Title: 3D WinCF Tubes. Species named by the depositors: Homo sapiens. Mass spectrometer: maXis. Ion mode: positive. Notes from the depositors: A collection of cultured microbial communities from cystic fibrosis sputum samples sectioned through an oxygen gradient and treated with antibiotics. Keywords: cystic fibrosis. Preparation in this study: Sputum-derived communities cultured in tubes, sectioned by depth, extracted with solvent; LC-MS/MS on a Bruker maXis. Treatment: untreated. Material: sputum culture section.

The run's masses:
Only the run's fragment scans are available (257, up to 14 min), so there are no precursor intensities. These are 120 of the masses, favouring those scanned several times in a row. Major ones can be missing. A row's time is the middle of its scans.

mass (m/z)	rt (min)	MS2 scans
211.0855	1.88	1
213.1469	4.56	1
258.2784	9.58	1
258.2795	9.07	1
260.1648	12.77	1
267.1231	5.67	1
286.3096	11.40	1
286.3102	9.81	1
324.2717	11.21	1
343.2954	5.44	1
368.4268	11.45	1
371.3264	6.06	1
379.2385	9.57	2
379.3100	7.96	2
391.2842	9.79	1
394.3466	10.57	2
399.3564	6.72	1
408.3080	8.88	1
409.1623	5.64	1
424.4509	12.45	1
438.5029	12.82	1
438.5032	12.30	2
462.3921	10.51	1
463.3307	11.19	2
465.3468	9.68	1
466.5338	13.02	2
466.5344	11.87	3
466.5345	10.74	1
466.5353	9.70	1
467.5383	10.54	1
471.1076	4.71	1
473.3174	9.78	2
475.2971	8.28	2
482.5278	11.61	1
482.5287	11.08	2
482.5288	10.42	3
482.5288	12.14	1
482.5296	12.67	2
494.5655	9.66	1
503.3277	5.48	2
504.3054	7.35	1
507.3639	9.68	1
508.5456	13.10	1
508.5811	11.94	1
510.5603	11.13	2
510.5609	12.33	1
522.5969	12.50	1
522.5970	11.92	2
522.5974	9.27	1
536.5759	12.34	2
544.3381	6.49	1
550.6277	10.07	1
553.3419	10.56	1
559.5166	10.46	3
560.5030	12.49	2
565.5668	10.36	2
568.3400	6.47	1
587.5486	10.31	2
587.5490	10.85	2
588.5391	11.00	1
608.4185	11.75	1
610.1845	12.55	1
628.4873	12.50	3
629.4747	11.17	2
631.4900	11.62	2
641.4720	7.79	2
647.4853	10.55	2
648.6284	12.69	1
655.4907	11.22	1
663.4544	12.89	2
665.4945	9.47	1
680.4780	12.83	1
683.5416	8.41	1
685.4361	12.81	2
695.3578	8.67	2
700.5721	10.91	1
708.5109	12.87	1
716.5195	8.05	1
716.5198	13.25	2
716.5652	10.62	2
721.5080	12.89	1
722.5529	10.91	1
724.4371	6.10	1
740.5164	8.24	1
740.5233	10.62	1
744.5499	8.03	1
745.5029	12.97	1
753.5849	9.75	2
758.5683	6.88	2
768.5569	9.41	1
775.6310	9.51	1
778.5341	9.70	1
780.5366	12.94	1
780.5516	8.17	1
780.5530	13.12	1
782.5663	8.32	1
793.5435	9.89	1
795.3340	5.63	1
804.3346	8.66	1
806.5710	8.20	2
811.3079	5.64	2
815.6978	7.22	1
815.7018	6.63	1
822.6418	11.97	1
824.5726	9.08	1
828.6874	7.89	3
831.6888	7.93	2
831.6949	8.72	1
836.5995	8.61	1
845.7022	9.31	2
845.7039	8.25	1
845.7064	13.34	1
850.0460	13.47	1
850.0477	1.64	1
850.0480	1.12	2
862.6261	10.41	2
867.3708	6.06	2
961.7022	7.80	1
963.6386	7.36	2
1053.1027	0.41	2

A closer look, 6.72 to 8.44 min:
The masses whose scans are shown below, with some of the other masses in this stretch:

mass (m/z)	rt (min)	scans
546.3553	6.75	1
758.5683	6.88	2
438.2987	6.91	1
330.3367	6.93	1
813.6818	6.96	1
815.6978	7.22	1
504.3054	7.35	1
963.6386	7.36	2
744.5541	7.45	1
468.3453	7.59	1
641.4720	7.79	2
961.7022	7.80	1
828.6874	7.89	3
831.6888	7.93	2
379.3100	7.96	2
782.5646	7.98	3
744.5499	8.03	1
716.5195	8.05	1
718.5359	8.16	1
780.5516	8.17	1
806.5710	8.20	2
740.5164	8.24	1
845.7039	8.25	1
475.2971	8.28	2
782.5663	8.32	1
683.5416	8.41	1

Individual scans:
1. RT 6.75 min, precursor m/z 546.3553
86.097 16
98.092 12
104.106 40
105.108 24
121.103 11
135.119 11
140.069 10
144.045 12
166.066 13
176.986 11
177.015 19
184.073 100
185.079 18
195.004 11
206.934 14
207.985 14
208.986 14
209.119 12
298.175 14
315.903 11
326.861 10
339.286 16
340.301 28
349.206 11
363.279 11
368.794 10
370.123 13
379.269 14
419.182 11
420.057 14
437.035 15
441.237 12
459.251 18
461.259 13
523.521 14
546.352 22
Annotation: Fragments are those of a lysophosphatidylcholine. Mass fits LPC 20:3, C28H52NO7P, as [M+H]+.
Assigned peaks: 546.352 C28H53NO7P+ (precursor); 459.251 C23H40O7P+; 339.286 C21H39O3+; 298.175 C12H29NO5P+; 195.004 C5H8O6P+; 177.015 C2H10O7P+; 166.066 C12H8N+; 144.045 C9H6NO+; 140.069 C7H10NO2+; 104.106 C5H14NO+; 86.097 C5H12N+

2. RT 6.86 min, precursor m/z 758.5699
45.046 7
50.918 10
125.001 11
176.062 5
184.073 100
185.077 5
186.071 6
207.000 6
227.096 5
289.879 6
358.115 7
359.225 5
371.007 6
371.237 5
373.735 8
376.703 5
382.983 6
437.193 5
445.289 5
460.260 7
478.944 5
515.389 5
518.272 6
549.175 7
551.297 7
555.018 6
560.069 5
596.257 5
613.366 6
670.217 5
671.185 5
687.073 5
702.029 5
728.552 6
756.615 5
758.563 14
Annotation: [M+H]+ of PC 34:2, C42H80NO8P. Estimated probability 1.00.
Assigned peaks: 758.563 C42H81NO8P+ (precursor); 728.552 C41H79NO7P+; 445.289 C20H46O8P+; 371.237 C27H31O+

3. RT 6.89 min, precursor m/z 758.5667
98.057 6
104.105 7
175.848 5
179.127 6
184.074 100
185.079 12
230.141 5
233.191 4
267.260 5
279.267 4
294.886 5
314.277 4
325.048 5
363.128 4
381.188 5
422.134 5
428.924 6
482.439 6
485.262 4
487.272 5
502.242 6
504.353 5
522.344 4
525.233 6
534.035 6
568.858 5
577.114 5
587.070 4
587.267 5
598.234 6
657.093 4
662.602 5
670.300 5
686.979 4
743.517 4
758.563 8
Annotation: Level 3: PC 34:2 | C42H80NO8P | [M+H]+.
Assigned peaks: 758.563 C42H81NO8P+ (precursor); 662.602 C42H80NO4+; 279.267 C19H35O+; 233.191 C16H25O+; 179.127 C8H19O4+

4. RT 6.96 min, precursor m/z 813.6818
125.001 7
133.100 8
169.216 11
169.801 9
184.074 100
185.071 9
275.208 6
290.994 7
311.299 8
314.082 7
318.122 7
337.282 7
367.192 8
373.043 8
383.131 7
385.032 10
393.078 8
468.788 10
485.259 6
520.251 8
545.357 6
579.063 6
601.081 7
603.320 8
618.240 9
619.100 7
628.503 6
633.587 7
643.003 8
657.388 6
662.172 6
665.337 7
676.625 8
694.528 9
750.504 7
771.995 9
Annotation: SM 42:2;O2, C47H93N2O6P, [M+H]+; sphingomyelin by its class-specific fragments. Only the total of carbons and double bonds is known.
Assigned peaks: 628.503 C36H71NO5P+; 337.282 C20H37N2O2+; 133.100 C10H13+

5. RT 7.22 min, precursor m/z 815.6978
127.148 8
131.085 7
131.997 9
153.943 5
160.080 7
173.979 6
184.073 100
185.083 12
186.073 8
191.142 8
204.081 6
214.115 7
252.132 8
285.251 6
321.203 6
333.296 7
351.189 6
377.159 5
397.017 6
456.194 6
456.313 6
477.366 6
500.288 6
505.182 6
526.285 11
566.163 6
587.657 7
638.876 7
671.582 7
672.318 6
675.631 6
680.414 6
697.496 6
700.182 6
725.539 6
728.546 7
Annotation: Level 3: SM 42:1;O2 | C47H95N2O6P | [M+H]+.
Assigned peaks: 477.366 C26H54O5P+; 285.251 C16H33N2O2+; 191.142 C13H19O+; 131.085 C10H11+; 127.148 C9H19+

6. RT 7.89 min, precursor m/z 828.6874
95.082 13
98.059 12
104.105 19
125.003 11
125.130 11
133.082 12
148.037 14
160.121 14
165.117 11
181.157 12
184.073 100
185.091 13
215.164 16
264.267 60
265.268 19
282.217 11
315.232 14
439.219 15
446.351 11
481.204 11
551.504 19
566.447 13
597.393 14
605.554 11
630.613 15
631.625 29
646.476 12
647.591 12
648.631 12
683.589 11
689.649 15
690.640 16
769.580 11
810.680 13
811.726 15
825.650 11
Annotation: [M+H]+ of PC O-40:2, C48H94NO7P (rule-based lipid annotation).
Assigned peaks: 690.640 C44H84NO4+; 689.649 C42H90O4P+; 646.476 C35H69NO7P+; 605.554 C39H73O4+; 551.504 C35H67O4+; 315.232 C21H31O2+; 282.217 C13H33NO3P+; 264.267 C18H34N+; 215.164 C12H23O3+; 181.157 C12H21O+; 104.105 C5H14NO+; 98.059 C5H8NO+

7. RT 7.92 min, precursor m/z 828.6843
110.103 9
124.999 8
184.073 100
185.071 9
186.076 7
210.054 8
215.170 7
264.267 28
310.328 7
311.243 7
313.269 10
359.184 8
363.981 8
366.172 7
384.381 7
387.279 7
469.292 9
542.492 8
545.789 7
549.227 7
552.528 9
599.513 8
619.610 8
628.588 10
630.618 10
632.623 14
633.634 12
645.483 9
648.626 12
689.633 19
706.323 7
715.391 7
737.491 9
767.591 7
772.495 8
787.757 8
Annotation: ether phosphatidylcholine; PC O-40:2; C48H94NO7P; [M+H]+.
Assigned peaks: 648.626 C42H82NO3+; 645.483 C36H70O7P+; 633.634 C46H81+; 630.618 C42H80NO2+; 599.513 C36H72O4P+; 384.381 C24H50NO2+; 264.267 C18H34N+; 124.999 C2H6O4P+

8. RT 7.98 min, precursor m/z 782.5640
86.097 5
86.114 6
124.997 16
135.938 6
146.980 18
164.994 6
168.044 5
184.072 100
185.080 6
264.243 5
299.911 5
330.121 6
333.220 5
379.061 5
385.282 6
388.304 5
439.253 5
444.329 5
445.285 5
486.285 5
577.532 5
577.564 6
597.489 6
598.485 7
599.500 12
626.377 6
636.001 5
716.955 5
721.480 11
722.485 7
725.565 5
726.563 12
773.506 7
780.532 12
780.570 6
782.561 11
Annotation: Likely formula C44H80NO8P ([M+H]+, ion C44H81NO8P+). Estimated probability 0.77.
Assigned peaks: 782.561 C44H81NO8P+ (precursor); 626.377 C33H57NO8P+; 599.500 C39H67O4+; 577.564 C42H73+; 388.304 C21H42NO5+; 185.080 C9H13O4+; 168.044 C11H6NO+; 164.994 C4H6O5P+; 86.097 C5H12N+

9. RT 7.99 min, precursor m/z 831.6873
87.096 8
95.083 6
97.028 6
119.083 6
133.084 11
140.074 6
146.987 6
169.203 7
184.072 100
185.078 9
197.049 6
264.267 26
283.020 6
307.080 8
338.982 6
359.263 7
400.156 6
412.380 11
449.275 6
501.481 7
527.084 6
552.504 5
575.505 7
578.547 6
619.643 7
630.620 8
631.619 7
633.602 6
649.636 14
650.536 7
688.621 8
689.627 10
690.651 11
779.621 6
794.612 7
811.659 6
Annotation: Tentative composition C47H96N2O7P+. A better scan would help confirm this. Estimated probability 0.68.
Assigned peaks: 690.651 C41H89NO4P+; 688.621 C44H82NO4+; 630.620 C42H80NO2+; 619.643 C41H83N2O+; 578.547 C37H72NO3+; 264.267 C18H34N+; 97.028 C5H5O2+

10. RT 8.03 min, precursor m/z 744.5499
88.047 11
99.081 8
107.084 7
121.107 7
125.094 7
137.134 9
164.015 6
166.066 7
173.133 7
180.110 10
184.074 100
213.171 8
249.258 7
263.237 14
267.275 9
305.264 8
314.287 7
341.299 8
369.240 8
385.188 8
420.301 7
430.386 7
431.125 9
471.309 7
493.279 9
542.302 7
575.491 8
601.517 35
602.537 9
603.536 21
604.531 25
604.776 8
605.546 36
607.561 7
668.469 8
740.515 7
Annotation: Tentative composition C41H79NO8P+. Estimated probability 0.58.
Assigned peaks: 605.546 C39H73O4+; 604.531 C38H70NO4+; 603.536 C39H71O4+; 601.517 C39H69O4+; 430.386 C25H52NO4+; 263.237 C18H31O+; 249.258 C18H33+; 173.133 C13H17+; 166.066 C12H8N+; 107.084 C8H11+; 99.081 C6H11O+

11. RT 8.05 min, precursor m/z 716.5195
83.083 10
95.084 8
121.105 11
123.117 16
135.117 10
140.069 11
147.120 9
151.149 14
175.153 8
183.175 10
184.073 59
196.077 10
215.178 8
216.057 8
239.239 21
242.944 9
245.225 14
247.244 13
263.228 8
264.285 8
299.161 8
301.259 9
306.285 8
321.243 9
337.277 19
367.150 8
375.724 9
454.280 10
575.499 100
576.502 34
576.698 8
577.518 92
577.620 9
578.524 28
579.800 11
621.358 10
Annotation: Composition C39H75NO8P+; not identified further. Estimated probability 0.94.
Assigned peaks: 577.518 C37H69O4+; 575.499 C37H67O4+; 321.243 C20H33O3+; 245.225 C18H29+; 215.178 C16H23+; 196.077 C13H10NO+; 183.175 C12H23O+; 140.069 C7H10NO2+; 135.117 C10H15+; 123.117 C9H15+; 95.084 C7H11+

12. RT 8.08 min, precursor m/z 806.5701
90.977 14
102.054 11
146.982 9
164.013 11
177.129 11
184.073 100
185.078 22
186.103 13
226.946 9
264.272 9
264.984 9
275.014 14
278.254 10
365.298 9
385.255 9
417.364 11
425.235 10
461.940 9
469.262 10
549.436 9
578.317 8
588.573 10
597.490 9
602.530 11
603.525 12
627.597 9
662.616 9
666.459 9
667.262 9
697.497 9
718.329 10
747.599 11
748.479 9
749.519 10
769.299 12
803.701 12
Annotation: Likely the lipid PC 38:6 (C46H80NO8P, [M+H]+). Estimated probability 0.75.
Assigned peaks: 597.490 C39H65O4+; 578.317 C31H49NO7P+; 102.054 C4H8NO2+

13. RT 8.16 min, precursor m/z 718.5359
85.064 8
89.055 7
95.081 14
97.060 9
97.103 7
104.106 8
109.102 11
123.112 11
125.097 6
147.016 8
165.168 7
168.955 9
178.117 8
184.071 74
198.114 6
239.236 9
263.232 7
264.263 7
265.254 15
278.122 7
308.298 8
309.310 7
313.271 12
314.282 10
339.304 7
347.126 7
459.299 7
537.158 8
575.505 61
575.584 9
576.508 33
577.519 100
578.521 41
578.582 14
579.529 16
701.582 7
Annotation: Composition C39H77NO8P+; not identified further. Estimated probability 0.99. Class: Glycerophospholipids.
Assigned peaks: 578.582 C38H76NO2+; 577.519 C37H69O4+; 576.508 C33H71NO4P+; 575.505 C37H67O4+; 339.304 C25H39+; 314.282 C22H36N+; 313.271 C19H37O3+; 265.254 C18H33O+; 239.236 C16H31O+; 125.097 C8H13O+; 109.102 C8H13+; 104.106 C5H14NO+; 85.064 C5H9O+

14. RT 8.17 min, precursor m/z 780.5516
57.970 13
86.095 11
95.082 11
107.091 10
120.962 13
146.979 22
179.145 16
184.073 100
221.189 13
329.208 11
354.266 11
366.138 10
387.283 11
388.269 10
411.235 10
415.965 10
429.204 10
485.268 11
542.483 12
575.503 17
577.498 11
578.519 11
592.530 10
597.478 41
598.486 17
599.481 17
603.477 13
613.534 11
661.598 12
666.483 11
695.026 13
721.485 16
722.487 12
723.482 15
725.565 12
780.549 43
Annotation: Likely formula C44H80NO9P ([M+H-H2O]+, ion C44H79NO8P+). Estimated probability 0.89.
Assigned peaks: 780.549 C44H79NO8P+ (precursor); 666.483 C38H69NO6P+; 592.530 C37H70NO4+; 575.503 C37H67O4+; 485.268 C25H42O7P+; 221.189 C15H25O+; 86.095 C5H12N+

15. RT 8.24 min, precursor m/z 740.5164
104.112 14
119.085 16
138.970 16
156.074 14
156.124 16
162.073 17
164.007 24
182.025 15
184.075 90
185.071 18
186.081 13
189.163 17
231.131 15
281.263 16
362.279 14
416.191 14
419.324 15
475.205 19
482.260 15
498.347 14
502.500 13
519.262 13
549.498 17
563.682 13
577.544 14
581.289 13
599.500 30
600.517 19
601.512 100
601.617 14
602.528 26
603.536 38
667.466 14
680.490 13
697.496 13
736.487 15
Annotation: Tentative composition C41H75NO8P+. A better scan would help confirm this. Estimated probability 0.80.
Assigned peaks: 667.466 C38H68O7P+; 603.536 C39H71O4+; 599.500 C39H67O4+; 502.500 C34H64NO+; 362.279 C19H41NO3P+; 189.163 C14H21+; 119.085 C9H11+

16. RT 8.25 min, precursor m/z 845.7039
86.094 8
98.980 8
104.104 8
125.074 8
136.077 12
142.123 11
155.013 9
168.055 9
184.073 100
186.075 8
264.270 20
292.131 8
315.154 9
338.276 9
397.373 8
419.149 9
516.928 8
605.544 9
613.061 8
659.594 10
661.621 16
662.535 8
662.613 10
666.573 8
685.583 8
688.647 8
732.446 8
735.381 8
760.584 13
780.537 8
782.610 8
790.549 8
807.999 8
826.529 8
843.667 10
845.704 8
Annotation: A weak lead: PC O-40:2, C48H94NO7P, [M+NH4]+. A better scan would help confirm this. Estimated probability 0.68.
Assigned peaks: 845.704 C48H98N2O7P+ (precursor); 666.573 C37H81NO6P+; 662.613 C39H85NO4P+; 142.123 C8H16NO+

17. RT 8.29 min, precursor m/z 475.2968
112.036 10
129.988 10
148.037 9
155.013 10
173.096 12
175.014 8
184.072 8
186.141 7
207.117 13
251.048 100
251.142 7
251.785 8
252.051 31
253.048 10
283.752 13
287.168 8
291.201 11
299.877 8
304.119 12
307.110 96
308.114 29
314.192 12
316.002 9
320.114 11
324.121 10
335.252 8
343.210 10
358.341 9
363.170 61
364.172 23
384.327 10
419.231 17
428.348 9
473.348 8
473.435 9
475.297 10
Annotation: Tentative composition C28H44O4P+.

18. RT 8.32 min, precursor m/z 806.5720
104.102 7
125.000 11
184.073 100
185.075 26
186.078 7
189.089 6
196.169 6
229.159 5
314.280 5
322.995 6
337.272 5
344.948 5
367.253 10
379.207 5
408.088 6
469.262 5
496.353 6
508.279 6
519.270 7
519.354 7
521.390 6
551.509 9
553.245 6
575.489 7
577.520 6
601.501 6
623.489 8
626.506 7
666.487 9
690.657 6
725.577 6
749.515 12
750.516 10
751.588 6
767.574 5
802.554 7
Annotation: Level 3: PC 38:6 | C46H80NO8P | [M+H]+.
Assigned peaks: 749.515 C43H74O8P+; 577.520 C37H69O4+; 508.279 C27H43NO6P+; 496.353 C28H51NO4P+; 337.272 C21H37O3+; 229.159 C16H21O+; 196.169 C12H22NO+; 189.089 C12H13O2+; 125.000 C2H6O4P+

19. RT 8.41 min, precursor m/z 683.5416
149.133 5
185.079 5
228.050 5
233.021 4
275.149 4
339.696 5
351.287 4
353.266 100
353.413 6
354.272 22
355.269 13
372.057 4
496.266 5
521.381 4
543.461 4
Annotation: Composition C38H76NaO8+; not identified further. A better scan would help confirm this. Estimated probability 0.92.
Assigned peaks: 543.461 C32H63O6+; 353.413 C25H53+; 275.149 C13H23O6+; 149.133 C11H17+

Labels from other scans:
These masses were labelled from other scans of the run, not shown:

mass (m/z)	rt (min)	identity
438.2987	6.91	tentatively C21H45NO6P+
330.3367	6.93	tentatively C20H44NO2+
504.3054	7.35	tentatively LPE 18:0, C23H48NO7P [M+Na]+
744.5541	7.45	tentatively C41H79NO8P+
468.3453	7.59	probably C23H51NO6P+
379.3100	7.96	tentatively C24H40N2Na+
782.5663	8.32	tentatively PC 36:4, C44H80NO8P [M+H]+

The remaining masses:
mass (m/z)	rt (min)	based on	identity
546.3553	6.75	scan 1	LPC 20:3, C28H52NO7P [M+H]+
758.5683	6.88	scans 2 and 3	PC 34:2, C42H80NO8P [M+H]+
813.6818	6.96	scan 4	SM 42:2;O2, C47H93N2O6P [M+H]+
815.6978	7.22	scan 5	SM 42:1;O2, C47H95N2O6P [M+H]+
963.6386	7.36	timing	probably [2M+H]+ of the molecule that gives 504.3054 (tentatively LPE 18:0)
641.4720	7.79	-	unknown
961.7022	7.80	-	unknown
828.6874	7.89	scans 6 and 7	PC O-40:2, C48H94NO7P [M+H]+
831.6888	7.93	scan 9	tentatively C47H96N2O7P+
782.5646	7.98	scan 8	probably C44H80NO8P [M+H]+
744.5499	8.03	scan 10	tentatively C41H79NO8P+
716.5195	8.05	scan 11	C39H75NO8P+
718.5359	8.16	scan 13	C39H77NO8P+
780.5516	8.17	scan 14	probably C44H80NO9P [M+H-H2O]+
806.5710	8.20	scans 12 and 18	likely PC 38:6, C46H80NO8P [M+H]+
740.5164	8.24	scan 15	tentatively C41H75NO8P+
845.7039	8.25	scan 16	tentatively PC O-40:2, C48H94NO7P [M+NH4]+
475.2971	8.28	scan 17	tentatively C28H44O4P+
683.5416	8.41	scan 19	probably C38H76NaO8+

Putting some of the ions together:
- At 7.35 min, 2 masses probably come from one molecule, tentatively LPE 18:0 (C23H48NO7P): 504.3054 [M+Na]+ and 963.6386 [2M+H]+.